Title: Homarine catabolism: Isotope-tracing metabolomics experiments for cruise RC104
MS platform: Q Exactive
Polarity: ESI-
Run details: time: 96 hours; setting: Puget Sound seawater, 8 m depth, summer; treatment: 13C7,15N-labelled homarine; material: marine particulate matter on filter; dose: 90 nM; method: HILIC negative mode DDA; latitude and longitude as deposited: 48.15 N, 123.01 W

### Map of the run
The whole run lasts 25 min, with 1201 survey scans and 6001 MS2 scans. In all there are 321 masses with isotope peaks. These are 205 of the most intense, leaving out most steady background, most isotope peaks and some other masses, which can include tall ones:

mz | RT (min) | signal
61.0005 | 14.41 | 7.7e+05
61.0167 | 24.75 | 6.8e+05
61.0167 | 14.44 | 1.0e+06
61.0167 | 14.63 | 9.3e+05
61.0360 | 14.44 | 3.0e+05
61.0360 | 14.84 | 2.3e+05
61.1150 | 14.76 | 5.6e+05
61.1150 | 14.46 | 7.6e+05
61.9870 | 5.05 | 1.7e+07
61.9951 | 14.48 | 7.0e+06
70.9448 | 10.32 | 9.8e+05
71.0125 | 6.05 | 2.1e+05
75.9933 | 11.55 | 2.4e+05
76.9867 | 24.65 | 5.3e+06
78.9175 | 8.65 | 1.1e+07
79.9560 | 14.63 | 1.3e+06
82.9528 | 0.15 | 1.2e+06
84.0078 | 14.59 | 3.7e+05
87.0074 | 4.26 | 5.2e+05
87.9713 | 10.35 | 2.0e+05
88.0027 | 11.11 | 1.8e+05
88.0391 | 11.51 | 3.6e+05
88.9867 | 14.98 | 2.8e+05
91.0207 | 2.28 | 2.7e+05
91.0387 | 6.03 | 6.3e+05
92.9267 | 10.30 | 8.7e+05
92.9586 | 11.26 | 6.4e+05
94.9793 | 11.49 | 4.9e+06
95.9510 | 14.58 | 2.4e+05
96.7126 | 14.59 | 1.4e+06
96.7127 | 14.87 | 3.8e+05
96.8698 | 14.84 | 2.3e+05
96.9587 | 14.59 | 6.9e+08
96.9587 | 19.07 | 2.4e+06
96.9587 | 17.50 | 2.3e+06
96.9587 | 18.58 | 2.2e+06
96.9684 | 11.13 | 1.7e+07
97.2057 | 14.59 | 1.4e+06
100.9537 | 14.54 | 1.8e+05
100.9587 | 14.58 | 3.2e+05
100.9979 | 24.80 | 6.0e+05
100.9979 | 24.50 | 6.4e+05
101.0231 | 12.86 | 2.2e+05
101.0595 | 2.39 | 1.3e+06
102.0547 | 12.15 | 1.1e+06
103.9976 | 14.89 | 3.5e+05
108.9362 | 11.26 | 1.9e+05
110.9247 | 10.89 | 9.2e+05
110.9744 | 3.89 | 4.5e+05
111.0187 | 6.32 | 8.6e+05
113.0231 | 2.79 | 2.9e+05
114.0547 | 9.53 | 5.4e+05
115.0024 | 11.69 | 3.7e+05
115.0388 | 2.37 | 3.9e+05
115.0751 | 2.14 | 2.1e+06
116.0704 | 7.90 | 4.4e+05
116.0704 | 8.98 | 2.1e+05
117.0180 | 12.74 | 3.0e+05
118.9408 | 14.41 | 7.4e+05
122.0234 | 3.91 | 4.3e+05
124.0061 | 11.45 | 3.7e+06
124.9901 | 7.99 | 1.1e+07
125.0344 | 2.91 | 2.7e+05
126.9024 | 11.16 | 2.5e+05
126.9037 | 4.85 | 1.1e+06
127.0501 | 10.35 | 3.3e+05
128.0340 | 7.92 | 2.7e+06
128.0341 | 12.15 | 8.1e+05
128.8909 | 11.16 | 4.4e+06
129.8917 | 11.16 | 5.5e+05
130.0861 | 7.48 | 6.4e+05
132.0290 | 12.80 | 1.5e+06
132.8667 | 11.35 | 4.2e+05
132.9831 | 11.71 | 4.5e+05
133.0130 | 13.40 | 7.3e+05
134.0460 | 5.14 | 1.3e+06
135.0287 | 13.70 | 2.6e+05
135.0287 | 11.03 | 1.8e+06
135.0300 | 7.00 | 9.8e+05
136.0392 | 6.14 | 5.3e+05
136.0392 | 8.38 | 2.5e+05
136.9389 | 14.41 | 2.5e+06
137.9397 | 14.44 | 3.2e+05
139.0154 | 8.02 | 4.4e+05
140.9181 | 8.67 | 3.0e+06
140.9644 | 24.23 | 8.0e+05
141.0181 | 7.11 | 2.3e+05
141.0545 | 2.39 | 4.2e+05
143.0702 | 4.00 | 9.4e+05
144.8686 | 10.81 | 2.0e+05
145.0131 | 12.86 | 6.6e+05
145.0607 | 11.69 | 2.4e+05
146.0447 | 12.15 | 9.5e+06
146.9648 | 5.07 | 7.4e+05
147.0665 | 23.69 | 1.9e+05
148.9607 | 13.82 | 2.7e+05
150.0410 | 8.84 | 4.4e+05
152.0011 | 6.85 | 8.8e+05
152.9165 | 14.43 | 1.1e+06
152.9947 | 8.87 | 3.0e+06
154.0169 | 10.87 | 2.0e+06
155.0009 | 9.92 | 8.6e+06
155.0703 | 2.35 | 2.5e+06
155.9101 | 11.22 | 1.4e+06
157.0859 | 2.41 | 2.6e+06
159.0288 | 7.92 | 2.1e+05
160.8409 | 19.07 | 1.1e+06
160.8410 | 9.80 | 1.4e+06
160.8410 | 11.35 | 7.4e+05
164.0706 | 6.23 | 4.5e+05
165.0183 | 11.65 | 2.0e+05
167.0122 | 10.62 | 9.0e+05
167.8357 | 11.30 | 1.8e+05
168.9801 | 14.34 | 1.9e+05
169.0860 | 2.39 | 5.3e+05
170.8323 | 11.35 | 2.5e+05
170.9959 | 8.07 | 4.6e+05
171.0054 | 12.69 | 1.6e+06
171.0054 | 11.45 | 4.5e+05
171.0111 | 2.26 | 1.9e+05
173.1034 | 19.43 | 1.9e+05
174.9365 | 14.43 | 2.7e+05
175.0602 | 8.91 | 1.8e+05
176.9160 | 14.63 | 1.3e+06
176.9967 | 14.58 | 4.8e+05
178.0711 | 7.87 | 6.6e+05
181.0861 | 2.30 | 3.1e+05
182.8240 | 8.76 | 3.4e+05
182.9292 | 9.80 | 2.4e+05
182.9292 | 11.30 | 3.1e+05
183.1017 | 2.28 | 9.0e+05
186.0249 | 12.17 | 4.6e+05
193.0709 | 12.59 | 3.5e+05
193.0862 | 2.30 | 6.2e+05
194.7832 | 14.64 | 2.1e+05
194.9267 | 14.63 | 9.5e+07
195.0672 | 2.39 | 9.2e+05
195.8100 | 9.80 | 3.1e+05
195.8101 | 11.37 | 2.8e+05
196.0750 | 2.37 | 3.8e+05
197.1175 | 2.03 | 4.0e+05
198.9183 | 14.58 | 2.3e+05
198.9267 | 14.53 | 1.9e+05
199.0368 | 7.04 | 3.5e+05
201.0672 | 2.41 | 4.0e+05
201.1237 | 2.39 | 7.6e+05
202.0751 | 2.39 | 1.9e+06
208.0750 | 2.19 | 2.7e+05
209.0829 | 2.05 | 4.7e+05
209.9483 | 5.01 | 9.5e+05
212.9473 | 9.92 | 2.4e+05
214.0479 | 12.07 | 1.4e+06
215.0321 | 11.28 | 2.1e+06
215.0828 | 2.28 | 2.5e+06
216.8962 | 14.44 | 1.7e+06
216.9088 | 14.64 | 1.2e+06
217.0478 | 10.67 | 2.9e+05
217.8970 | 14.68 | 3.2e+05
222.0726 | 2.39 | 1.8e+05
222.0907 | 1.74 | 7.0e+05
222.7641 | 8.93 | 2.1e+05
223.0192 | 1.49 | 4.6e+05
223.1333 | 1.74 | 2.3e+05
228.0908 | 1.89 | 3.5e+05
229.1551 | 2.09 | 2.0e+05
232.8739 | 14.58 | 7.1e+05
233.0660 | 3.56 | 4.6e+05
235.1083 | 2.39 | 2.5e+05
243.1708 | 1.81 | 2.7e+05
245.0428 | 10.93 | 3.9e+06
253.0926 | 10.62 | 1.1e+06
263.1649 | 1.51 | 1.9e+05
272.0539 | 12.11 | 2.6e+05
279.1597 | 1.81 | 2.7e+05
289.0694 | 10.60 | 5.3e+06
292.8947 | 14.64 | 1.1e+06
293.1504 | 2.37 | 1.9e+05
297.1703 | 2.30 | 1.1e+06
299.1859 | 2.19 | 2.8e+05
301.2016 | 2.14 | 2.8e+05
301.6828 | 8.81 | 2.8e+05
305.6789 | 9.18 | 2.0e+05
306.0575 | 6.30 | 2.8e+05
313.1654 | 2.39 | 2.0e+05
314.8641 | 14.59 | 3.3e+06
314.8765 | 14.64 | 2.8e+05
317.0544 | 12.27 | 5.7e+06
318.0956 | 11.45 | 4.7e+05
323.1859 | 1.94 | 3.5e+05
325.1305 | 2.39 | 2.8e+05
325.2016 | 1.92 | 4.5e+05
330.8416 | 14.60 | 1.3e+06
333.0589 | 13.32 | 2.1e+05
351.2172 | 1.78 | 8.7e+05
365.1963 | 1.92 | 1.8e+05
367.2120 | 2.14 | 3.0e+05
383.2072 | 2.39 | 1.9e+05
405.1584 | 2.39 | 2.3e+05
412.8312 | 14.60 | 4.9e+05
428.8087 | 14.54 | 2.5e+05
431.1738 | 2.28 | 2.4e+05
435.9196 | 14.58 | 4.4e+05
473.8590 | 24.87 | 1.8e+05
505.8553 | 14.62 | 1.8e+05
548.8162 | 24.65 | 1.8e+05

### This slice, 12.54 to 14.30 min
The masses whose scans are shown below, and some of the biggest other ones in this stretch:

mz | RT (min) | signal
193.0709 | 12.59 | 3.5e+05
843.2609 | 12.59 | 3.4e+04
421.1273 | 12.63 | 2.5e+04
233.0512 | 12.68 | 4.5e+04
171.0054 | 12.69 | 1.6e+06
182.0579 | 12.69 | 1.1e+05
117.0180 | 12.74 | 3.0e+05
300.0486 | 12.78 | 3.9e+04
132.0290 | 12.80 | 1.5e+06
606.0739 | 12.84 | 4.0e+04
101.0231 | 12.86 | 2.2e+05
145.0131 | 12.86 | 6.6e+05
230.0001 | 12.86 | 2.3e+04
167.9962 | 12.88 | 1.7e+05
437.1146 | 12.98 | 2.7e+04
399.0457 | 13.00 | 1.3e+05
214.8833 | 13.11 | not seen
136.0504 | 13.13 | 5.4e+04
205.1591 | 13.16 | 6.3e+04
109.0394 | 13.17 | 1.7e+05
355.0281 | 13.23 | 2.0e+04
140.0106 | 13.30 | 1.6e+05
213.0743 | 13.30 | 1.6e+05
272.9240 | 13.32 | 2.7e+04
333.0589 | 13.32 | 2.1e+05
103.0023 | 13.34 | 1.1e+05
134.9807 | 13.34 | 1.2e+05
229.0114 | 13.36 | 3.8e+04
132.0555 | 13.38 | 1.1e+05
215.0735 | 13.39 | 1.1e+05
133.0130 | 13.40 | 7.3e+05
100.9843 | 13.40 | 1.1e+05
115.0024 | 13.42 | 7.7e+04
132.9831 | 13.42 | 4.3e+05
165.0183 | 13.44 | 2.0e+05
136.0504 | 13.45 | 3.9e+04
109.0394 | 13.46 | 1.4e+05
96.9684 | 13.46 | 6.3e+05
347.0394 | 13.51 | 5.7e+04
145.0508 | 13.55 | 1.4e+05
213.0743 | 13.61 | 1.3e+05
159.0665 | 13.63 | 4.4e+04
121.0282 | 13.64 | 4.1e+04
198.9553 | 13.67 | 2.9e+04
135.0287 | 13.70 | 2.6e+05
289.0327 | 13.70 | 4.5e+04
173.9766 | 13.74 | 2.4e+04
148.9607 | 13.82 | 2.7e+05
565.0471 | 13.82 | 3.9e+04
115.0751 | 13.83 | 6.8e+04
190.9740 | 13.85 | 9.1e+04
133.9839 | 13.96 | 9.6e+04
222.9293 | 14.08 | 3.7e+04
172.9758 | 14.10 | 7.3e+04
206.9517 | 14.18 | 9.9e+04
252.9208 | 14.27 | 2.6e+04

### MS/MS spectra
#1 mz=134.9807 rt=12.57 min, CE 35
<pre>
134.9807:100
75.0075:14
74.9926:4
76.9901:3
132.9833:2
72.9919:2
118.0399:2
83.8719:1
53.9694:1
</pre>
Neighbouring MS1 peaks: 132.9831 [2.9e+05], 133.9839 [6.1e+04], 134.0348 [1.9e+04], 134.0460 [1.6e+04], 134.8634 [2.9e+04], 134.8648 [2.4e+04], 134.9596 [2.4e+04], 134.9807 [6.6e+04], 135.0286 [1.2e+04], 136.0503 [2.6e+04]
No confident match or formula. The spectrum may be mixed.

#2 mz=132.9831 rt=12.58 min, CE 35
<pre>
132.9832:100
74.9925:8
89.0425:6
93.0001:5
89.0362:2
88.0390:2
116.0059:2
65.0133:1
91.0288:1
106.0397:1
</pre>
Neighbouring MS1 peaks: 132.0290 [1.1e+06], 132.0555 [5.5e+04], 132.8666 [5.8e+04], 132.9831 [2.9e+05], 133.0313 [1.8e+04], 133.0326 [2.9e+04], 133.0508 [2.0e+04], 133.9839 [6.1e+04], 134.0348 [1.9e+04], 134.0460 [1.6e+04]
Not annotated.

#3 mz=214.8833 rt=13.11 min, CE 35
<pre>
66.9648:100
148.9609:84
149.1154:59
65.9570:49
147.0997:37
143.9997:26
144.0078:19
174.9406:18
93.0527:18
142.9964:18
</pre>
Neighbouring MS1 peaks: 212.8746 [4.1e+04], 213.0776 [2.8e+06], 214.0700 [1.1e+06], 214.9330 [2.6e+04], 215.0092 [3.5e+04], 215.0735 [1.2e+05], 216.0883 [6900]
Unassigned.

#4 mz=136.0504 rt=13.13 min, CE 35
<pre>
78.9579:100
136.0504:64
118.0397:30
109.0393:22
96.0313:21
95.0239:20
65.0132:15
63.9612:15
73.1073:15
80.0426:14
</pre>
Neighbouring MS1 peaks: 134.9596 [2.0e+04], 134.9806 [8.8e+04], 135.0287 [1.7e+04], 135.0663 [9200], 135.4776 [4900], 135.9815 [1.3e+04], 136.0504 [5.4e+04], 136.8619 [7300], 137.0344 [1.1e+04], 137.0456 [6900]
Best ion formula, uncertain: C6H6N3O-. A better scan would help confirm this.

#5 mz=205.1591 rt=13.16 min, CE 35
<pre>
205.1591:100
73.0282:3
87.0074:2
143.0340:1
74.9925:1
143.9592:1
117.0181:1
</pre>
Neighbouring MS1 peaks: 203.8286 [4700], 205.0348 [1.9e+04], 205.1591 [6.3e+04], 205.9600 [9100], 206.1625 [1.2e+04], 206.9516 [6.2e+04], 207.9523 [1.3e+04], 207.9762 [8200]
Unknown.

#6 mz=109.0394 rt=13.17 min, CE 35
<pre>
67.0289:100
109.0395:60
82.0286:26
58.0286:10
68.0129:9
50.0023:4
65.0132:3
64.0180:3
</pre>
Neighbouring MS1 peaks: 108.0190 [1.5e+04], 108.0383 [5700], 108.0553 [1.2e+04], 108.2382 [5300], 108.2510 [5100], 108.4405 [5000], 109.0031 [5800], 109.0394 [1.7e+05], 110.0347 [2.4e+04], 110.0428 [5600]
Neutral losses: HCN to 82.0286, C2H2O to 67.0289. Low-mass fragments fit 82.0286 C4H4NO-, 68.0129 C3H2NO-, 67.0289 C3H3N2-.

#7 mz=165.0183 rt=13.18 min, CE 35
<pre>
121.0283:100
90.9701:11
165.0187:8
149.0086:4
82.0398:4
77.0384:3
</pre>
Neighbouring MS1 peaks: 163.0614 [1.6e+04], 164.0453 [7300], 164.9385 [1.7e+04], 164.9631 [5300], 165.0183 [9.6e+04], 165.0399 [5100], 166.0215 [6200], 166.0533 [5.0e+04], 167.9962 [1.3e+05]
Neutral losses: CO2 to 121.0283. Ranked ion formulas (unconfirmed): C8H5O4-, score 0.88. If right, neutral C8H6O4, [M-H]-.

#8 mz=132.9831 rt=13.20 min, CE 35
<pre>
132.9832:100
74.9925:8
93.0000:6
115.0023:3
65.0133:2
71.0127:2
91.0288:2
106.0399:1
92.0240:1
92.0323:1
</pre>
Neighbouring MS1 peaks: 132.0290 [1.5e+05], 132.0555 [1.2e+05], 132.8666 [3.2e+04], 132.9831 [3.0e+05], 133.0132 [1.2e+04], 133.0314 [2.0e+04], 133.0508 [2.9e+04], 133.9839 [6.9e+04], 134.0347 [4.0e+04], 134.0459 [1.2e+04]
Low-mass fragments fit 71.0127 C3H3O2-.

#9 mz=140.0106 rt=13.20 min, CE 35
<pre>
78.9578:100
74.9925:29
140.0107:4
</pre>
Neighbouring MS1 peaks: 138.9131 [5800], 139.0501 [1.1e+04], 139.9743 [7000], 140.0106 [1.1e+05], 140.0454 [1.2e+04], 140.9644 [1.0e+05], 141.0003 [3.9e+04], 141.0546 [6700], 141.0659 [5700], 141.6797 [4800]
Likely inorganic or metal-containing ion.

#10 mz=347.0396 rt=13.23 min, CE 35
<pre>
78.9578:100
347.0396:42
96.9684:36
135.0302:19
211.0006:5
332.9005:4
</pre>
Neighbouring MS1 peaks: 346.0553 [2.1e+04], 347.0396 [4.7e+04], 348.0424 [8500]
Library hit: Inosine-5'-monophosphate; C10H13N4O8P; [M-H]-; O=c1[nH]cnc2c1ncn2C1OC(COP(=O)(O)O)C(O)C1O. Belongs to Nucleosides, nucleotides, and analogues > Purine nucleotides.
Peaks:
m/z 78.9578 O3P- metaphosphate
m/z 96.9684 H2O4P- dihydrogen phosphate
m/z 135.0302 C5H3N4O- (piece *n1cnc2c(=O)[nH]cnc21)
m/z 211.0006 C6H4N4O3P-
m/z 347.0396 C10H12N4O8P- (precursor)

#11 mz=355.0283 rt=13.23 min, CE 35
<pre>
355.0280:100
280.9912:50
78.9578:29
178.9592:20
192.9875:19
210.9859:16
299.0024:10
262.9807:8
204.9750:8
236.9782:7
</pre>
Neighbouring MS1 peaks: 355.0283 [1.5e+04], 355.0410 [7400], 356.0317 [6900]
Likely inorganic or metal-containing ion.

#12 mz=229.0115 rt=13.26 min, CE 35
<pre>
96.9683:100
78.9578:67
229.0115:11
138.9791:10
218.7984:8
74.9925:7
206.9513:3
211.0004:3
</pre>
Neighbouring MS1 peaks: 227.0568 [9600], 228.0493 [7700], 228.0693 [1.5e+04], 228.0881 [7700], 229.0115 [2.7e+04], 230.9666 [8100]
Ion formula C5H10O8P-; adduct and structure open.
Peaks:
m/z 78.9578 O3P-
m/z 96.9683 H2O4P-
m/z 138.9791 C2H4O5P-
m/z 229.0115 C5H10O8P- (precursor)

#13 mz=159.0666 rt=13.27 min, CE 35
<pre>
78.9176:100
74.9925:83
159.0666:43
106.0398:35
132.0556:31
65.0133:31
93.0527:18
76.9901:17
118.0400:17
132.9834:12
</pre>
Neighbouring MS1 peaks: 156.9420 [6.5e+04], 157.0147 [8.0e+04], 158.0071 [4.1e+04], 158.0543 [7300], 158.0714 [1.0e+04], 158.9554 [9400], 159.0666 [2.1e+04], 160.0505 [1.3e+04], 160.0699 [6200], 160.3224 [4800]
Neutral losses: HCN to 132.0556.

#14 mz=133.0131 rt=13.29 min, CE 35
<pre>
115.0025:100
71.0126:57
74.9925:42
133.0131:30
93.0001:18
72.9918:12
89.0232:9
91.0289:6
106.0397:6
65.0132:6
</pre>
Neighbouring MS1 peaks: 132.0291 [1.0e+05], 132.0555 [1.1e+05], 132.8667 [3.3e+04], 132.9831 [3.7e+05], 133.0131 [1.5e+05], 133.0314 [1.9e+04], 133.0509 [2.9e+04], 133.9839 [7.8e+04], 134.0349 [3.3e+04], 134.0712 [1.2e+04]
Ion formula C4H5O5-; adduct and structure open. A better scan would help confirm this. The spectrum may be mixed.
Peaks:
m/z 71.0126 C3H3O2-
m/z 72.9918 C2HO3-
m/z 89.0232 C3H5O3-
m/z 115.0025 C4H3O4-
m/z 133.0131 C4H5O5- (precursor)

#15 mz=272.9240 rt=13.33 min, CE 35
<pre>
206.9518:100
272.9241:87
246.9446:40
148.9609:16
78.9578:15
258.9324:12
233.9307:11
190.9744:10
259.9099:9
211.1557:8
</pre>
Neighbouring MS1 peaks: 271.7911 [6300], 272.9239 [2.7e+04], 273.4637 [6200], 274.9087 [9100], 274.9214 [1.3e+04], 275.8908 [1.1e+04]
Likely inorganic or metal-containing ion.

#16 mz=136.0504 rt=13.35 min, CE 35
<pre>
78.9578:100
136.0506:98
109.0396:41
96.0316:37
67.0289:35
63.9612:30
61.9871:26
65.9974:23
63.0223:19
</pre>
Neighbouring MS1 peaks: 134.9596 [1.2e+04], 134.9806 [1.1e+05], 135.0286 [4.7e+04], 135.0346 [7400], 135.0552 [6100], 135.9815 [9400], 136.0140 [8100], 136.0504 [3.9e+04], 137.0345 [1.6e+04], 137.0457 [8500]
Neutral losses: HCN to 109.0396. Low-mass fragments fit 109.0396 C5H5N2O-, 67.0289 C3H3N2-.

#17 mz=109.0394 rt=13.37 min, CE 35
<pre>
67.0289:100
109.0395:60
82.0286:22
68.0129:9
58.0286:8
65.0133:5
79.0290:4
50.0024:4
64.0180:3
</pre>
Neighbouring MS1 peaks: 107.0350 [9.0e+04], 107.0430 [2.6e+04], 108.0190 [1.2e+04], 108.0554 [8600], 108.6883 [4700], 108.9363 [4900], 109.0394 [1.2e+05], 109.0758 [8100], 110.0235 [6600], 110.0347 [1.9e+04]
Neutral losses: HCN to 82.0286, C2H2O to 67.0289. Low-mass fragments fit 82.0286 C4H4NO-, 68.0129 C3H2NO-, 67.0289 C3H3N2-.

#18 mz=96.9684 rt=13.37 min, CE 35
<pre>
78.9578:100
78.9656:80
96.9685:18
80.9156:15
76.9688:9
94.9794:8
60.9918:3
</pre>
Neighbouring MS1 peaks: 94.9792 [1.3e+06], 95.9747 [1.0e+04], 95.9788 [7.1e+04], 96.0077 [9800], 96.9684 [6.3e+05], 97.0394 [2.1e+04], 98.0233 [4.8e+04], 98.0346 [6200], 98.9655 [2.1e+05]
Likely inorganic or metal-containing ion.

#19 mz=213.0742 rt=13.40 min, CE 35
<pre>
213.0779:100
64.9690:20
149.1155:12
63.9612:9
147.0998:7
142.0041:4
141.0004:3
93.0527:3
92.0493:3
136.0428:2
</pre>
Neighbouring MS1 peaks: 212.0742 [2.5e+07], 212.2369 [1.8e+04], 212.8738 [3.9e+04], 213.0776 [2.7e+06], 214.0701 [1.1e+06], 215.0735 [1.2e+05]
Low-mass fragments fit 92.0493 C6H6N-. The spectrum may be mixed.

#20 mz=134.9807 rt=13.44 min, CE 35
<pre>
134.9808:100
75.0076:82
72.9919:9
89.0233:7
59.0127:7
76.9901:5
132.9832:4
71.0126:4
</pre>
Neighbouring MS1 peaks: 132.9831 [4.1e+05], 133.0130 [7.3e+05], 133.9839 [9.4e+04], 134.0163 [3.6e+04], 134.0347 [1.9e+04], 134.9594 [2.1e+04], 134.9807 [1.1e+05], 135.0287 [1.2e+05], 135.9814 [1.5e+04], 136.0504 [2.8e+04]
No confident match or formula. The spectrum may be mixed.

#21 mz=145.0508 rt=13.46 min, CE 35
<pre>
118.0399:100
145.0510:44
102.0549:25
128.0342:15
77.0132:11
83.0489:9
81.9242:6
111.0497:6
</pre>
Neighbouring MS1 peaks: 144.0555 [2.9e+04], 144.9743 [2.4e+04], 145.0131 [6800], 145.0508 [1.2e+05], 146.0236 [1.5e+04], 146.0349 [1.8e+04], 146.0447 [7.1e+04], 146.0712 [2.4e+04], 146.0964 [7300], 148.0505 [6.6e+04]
C7H5N4-; most likely C7H6N4 as [M-H]-. No structure assigned. A better scan would help confirm this.
Peaks:
m/z 77.0132 C4HN2-
m/z 118.0399 C6H4N3-
m/z 145.0510 C7H5N4- (precursor)

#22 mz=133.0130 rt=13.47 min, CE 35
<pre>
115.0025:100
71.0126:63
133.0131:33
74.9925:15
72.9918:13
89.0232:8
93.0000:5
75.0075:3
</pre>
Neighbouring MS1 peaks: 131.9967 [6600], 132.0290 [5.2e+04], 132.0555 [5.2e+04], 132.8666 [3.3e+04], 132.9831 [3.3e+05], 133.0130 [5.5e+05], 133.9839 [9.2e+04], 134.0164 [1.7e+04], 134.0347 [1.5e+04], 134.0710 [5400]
Neutral losses: H2O to 115.0025, C2H4O2 to 72.9918. Low-mass fragments fit 115.0025 C4H3O4-, 89.0232 C3H5O3-, 72.9918 C2HO3-, 71.0126 C3H3O2-.

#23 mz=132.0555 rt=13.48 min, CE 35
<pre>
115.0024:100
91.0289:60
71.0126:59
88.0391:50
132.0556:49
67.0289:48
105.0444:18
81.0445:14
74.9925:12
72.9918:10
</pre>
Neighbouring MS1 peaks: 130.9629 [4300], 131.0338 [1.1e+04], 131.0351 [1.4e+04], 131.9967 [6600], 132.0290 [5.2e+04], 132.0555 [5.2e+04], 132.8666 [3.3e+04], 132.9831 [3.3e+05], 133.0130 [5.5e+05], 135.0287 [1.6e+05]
Low-mass fragments fit 105.0444 C6H5N2-, 91.0289 C5H3N2-. The spectrum may be mixed.

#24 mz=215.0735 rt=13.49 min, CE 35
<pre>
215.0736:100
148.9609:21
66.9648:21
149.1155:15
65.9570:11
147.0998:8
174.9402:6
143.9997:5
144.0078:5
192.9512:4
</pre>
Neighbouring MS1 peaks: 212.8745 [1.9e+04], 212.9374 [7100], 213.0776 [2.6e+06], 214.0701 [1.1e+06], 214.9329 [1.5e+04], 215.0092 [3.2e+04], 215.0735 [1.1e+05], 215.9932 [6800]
No confident match or formula.

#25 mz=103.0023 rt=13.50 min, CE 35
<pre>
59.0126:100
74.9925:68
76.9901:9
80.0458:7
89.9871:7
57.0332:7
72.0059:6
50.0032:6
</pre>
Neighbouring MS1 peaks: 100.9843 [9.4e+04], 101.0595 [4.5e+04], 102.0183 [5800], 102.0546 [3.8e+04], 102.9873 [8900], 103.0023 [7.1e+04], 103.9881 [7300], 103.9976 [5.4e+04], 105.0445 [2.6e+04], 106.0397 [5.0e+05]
Neutral losses: CO2 to 59.0126. Low-mass fragments fit 59.0126 C2H3O2-.

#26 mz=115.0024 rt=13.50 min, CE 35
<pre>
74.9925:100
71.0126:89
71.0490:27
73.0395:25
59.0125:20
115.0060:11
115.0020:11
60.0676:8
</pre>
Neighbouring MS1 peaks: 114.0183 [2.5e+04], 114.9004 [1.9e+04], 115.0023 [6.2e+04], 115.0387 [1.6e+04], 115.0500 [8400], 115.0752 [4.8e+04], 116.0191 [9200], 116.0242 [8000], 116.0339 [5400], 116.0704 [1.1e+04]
Neutral losses: CO2 to 71.0126. Low-mass fragments fit 71.0126 C3H3O2-, 59.0125 C2H3O2-. The spectrum may be mixed.

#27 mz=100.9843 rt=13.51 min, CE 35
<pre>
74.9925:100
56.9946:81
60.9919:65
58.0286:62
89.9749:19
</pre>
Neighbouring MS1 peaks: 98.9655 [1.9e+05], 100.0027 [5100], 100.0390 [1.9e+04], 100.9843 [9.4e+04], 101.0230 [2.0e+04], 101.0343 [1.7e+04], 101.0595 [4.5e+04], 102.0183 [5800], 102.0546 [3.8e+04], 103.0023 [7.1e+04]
Neutral losses: CO2 to 56.9946.

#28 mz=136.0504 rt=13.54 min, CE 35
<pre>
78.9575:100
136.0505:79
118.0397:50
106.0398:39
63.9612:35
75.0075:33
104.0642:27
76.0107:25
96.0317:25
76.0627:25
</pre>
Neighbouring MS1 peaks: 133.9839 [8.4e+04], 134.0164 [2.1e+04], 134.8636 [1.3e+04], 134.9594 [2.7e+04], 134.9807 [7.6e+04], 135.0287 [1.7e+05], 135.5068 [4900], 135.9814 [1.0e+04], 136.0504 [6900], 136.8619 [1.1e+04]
Best ion formula, uncertain: C6H6N3O-. A better scan would help confirm this. The spectrum may be mixed.

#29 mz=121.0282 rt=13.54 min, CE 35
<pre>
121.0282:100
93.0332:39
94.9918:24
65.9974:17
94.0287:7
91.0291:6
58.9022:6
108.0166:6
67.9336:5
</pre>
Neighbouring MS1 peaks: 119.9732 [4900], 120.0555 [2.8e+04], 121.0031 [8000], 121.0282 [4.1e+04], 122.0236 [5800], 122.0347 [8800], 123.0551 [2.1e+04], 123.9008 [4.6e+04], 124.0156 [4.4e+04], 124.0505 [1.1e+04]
Neutral losses: CO to 93.0332. Low-mass fragments fit 91.0291 C5H3N2-.

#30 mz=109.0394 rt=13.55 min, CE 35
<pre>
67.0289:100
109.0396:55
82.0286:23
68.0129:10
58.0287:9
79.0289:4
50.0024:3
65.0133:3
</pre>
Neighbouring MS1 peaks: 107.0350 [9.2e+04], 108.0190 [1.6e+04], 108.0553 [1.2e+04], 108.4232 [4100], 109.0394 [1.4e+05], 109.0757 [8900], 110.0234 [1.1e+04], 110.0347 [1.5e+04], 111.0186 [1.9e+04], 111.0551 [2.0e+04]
Neutral losses: HCN to 82.0286, C2H2O to 67.0289. Low-mass fragments fit 82.0286 C4H4NO-, 68.0129 C3H2NO-, 67.0289 C3H3N2-.

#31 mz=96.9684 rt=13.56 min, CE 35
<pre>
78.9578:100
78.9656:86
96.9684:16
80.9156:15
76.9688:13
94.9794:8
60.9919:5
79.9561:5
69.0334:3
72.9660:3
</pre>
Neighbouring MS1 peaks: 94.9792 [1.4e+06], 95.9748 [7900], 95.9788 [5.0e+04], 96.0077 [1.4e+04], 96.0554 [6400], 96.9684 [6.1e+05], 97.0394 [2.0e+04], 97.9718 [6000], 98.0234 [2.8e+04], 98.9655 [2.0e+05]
Likely inorganic or metal-containing ion.

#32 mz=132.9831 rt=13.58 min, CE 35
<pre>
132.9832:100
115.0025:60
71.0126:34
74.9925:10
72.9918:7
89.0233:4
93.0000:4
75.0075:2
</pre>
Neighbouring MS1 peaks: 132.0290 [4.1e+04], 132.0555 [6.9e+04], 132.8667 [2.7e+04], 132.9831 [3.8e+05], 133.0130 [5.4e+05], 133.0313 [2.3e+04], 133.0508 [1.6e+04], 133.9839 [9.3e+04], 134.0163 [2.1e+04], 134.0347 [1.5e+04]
Low-mass fragments fit 72.9918 C2HO3-, 71.0126 C3H3O2-. The spectrum may be mixed.

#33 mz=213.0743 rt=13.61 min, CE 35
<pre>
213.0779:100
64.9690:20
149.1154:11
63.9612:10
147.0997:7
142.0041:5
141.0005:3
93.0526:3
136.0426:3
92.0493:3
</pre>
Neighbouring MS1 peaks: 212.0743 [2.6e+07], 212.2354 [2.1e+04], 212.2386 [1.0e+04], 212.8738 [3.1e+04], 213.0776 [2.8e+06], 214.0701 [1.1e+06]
Low-mass fragments fit 92.0493 C6H6N-. The spectrum may be mixed.

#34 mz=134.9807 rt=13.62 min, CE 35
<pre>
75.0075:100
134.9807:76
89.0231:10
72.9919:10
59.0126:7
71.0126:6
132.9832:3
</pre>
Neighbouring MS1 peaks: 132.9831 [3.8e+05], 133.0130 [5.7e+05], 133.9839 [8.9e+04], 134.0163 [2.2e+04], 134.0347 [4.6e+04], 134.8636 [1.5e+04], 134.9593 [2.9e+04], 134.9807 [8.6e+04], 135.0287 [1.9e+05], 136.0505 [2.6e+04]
No confident match or formula. The spectrum may be mixed.

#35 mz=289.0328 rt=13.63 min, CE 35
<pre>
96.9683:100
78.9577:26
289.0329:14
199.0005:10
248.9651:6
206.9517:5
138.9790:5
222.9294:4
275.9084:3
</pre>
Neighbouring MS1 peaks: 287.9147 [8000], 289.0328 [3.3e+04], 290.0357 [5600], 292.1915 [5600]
[M-H]- of C7H15O10P; best candidate, uncertain: Sedoheptulose 7-phosphate, O=C(CO)C(O)C(O)C(O)C(O)COP(=O)(O)O. Class: Organooxygen compounds.
Possible structures for C7H15O10P [M-H]- (probability):
Sedoheptulose 7-phosphate, O=C(CO)C(O)C(O)C(O)C(O)COP(=O)(O)O: 0.54
O=P(O)(O)OCC1OC(O)(CO)C(O)C(O)C1O: 0.05
none of these: 0.41
Peaks:
m/z 78.9577 O3P-
m/z 96.9683 H2O4P-
m/z 138.9790 C2H4O5P-
m/z 289.0329 C7H14O10P- (precursor)

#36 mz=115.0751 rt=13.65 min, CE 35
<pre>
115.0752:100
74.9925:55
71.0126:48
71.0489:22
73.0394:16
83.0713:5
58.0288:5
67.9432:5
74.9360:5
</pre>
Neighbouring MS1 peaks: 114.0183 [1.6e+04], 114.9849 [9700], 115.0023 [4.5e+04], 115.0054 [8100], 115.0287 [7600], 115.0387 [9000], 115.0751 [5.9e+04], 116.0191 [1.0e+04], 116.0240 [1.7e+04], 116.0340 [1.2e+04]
Low-mass fragments fit 73.0394 C2H5N2O-, 71.0126 C3H3O2-, 58.0288 C2H4NO-. The spectrum may be mixed.

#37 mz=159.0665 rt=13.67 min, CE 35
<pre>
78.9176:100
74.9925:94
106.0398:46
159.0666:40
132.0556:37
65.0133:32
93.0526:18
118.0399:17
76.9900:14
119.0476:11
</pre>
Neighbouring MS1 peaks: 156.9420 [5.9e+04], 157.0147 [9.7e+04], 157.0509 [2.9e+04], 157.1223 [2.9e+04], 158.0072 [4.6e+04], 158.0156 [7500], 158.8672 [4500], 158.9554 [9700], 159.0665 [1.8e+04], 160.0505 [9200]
Best ion formula, uncertain: C8H7N4-. The call may need more than this one scan.

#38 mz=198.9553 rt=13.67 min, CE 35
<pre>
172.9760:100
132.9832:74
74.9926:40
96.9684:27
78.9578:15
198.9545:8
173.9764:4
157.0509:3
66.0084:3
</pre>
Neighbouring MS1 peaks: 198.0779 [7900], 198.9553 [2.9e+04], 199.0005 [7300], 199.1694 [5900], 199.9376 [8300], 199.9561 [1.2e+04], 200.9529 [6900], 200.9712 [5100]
Likely inorganic or metal-containing ion.

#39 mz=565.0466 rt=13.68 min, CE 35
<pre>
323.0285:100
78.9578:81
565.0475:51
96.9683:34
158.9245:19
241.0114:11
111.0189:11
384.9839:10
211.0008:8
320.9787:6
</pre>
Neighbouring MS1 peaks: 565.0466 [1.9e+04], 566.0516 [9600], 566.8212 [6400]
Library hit: Uridine diphosphate glucose; C15H24N2O17P2; [M-H]-; O=c1ccn(C2OC(COP(=O)(O)OP(=O)(O)OC3OC(CO)C(O)C(O)C3O)C(O)C2O)c(=O)[nH]1. Isomers are not excluded. (Nucleosides, nucleotides, and analogues > Pyrimidine nucleotides).
Peaks:
m/z 78.9578 O3P-
m/z 96.9683 H2O4P-
m/z 111.0189 C4H3N2O2-
m/z 565.0475 C15H23N2O17P2- (precursor)

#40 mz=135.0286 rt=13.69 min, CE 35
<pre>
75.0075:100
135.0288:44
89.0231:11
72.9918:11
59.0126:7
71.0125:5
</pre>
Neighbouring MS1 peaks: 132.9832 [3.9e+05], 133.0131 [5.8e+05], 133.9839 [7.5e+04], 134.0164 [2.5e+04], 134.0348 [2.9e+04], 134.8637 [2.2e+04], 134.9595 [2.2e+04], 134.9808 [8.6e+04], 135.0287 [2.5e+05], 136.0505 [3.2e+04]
Ion formula C4H7O5-; adduct and structure open. Class: Organooxygen compounds.
Peaks:
m/z 59.0126 C2H3O2-
m/z 71.0125 C3H3O2-
m/z 72.9918 C2HO3-
m/z 75.0075 C2H3O3-
m/z 89.0231 C3H5O3-
m/z 135.0288 C4H7O5- (precursor)

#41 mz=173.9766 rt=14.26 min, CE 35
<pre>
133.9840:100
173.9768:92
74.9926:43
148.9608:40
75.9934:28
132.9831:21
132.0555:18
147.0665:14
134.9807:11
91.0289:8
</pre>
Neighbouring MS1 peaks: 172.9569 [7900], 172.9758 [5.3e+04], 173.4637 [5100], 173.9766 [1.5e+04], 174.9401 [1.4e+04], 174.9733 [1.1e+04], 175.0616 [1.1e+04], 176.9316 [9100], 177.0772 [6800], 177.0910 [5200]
No confident match or formula.

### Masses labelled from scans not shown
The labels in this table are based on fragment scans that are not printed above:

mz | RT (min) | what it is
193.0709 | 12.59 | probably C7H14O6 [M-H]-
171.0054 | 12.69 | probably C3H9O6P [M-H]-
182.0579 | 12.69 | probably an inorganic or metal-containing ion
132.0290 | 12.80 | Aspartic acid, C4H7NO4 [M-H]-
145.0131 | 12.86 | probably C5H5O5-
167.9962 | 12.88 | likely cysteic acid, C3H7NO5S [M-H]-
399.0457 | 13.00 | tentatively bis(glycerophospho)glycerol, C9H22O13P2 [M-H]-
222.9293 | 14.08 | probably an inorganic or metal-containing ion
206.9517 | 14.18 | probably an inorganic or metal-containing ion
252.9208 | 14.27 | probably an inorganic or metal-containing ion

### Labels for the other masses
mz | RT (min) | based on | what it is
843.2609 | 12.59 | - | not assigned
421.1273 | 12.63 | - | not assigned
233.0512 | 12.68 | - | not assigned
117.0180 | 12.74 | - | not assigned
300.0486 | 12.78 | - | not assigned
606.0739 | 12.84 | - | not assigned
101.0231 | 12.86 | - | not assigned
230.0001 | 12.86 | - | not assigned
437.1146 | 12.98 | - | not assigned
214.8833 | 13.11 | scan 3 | not assigned
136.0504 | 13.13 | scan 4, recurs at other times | tentatively C6H6N3O- (perhaps background, or a peak's tail)
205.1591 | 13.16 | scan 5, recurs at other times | not assigned (perhaps background, or a peak's tail)
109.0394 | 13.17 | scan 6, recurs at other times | not assigned (perhaps background, or a peak's tail)
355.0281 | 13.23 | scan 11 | probably an inorganic or metal-containing ion
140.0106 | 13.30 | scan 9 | probably an inorganic or metal-containing ion
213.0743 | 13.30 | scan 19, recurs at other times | not assigned (perhaps background, or a peak's tail)
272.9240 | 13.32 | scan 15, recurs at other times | probably an inorganic or metal-containing ion (perhaps background, or a peak's tail)
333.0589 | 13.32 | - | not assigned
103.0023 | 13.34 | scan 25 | not assigned
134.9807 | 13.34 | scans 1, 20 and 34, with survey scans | probably an isotope peak of 132.9831
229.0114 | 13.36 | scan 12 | C5H10O8P-
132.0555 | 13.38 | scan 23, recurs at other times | not assigned (perhaps background, or a peak's tail)
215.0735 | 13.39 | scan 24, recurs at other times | not assigned (perhaps background, or a peak's tail)
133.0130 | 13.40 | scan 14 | probably C4H5O5- (the spectrum may be mixed)
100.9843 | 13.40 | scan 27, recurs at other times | not assigned (perhaps background, or a peak's tail)
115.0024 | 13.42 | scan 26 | not assigned
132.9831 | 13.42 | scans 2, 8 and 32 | not assigned
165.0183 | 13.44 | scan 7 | not assigned
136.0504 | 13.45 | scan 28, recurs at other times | tentatively C6H6N3O- (the spectrum may be mixed) (perhaps background, or a peak's tail)
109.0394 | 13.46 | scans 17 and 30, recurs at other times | not assigned (perhaps background, or a peak's tail)
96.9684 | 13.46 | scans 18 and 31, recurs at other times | probably an inorganic or metal-containing ion (perhaps background, or a peak's tail)
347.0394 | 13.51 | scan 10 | putatively Inosine-5'-monophosphate, C10H13N4O8P [M-H]-
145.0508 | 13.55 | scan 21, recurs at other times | probably C7H6N4 [M-H]- (perhaps background, or a peak's tail)
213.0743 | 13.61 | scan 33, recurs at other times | not assigned (perhaps background, or a peak's tail)
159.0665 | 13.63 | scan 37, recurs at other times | tentatively C8H7N4- (perhaps background, or a peak's tail)
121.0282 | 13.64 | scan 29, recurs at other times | not assigned (perhaps background, or a peak's tail)
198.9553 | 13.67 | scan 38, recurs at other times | probably an inorganic or metal-containing ion (perhaps background, or a peak's tail)
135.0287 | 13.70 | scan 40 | C4H7O5-
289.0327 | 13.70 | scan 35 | tentatively Sedoheptulose 7-phosphate, C7H15O10P [M-H]-
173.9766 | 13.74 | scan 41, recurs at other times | not assigned (perhaps background, or a peak's tail)
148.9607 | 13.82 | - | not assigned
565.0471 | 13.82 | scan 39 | putatively Uridine diphosphate glucose or an isomer, C15H24N2O17P2 [M-H]-
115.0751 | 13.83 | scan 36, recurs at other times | not assigned (perhaps background, or a peak's tail)
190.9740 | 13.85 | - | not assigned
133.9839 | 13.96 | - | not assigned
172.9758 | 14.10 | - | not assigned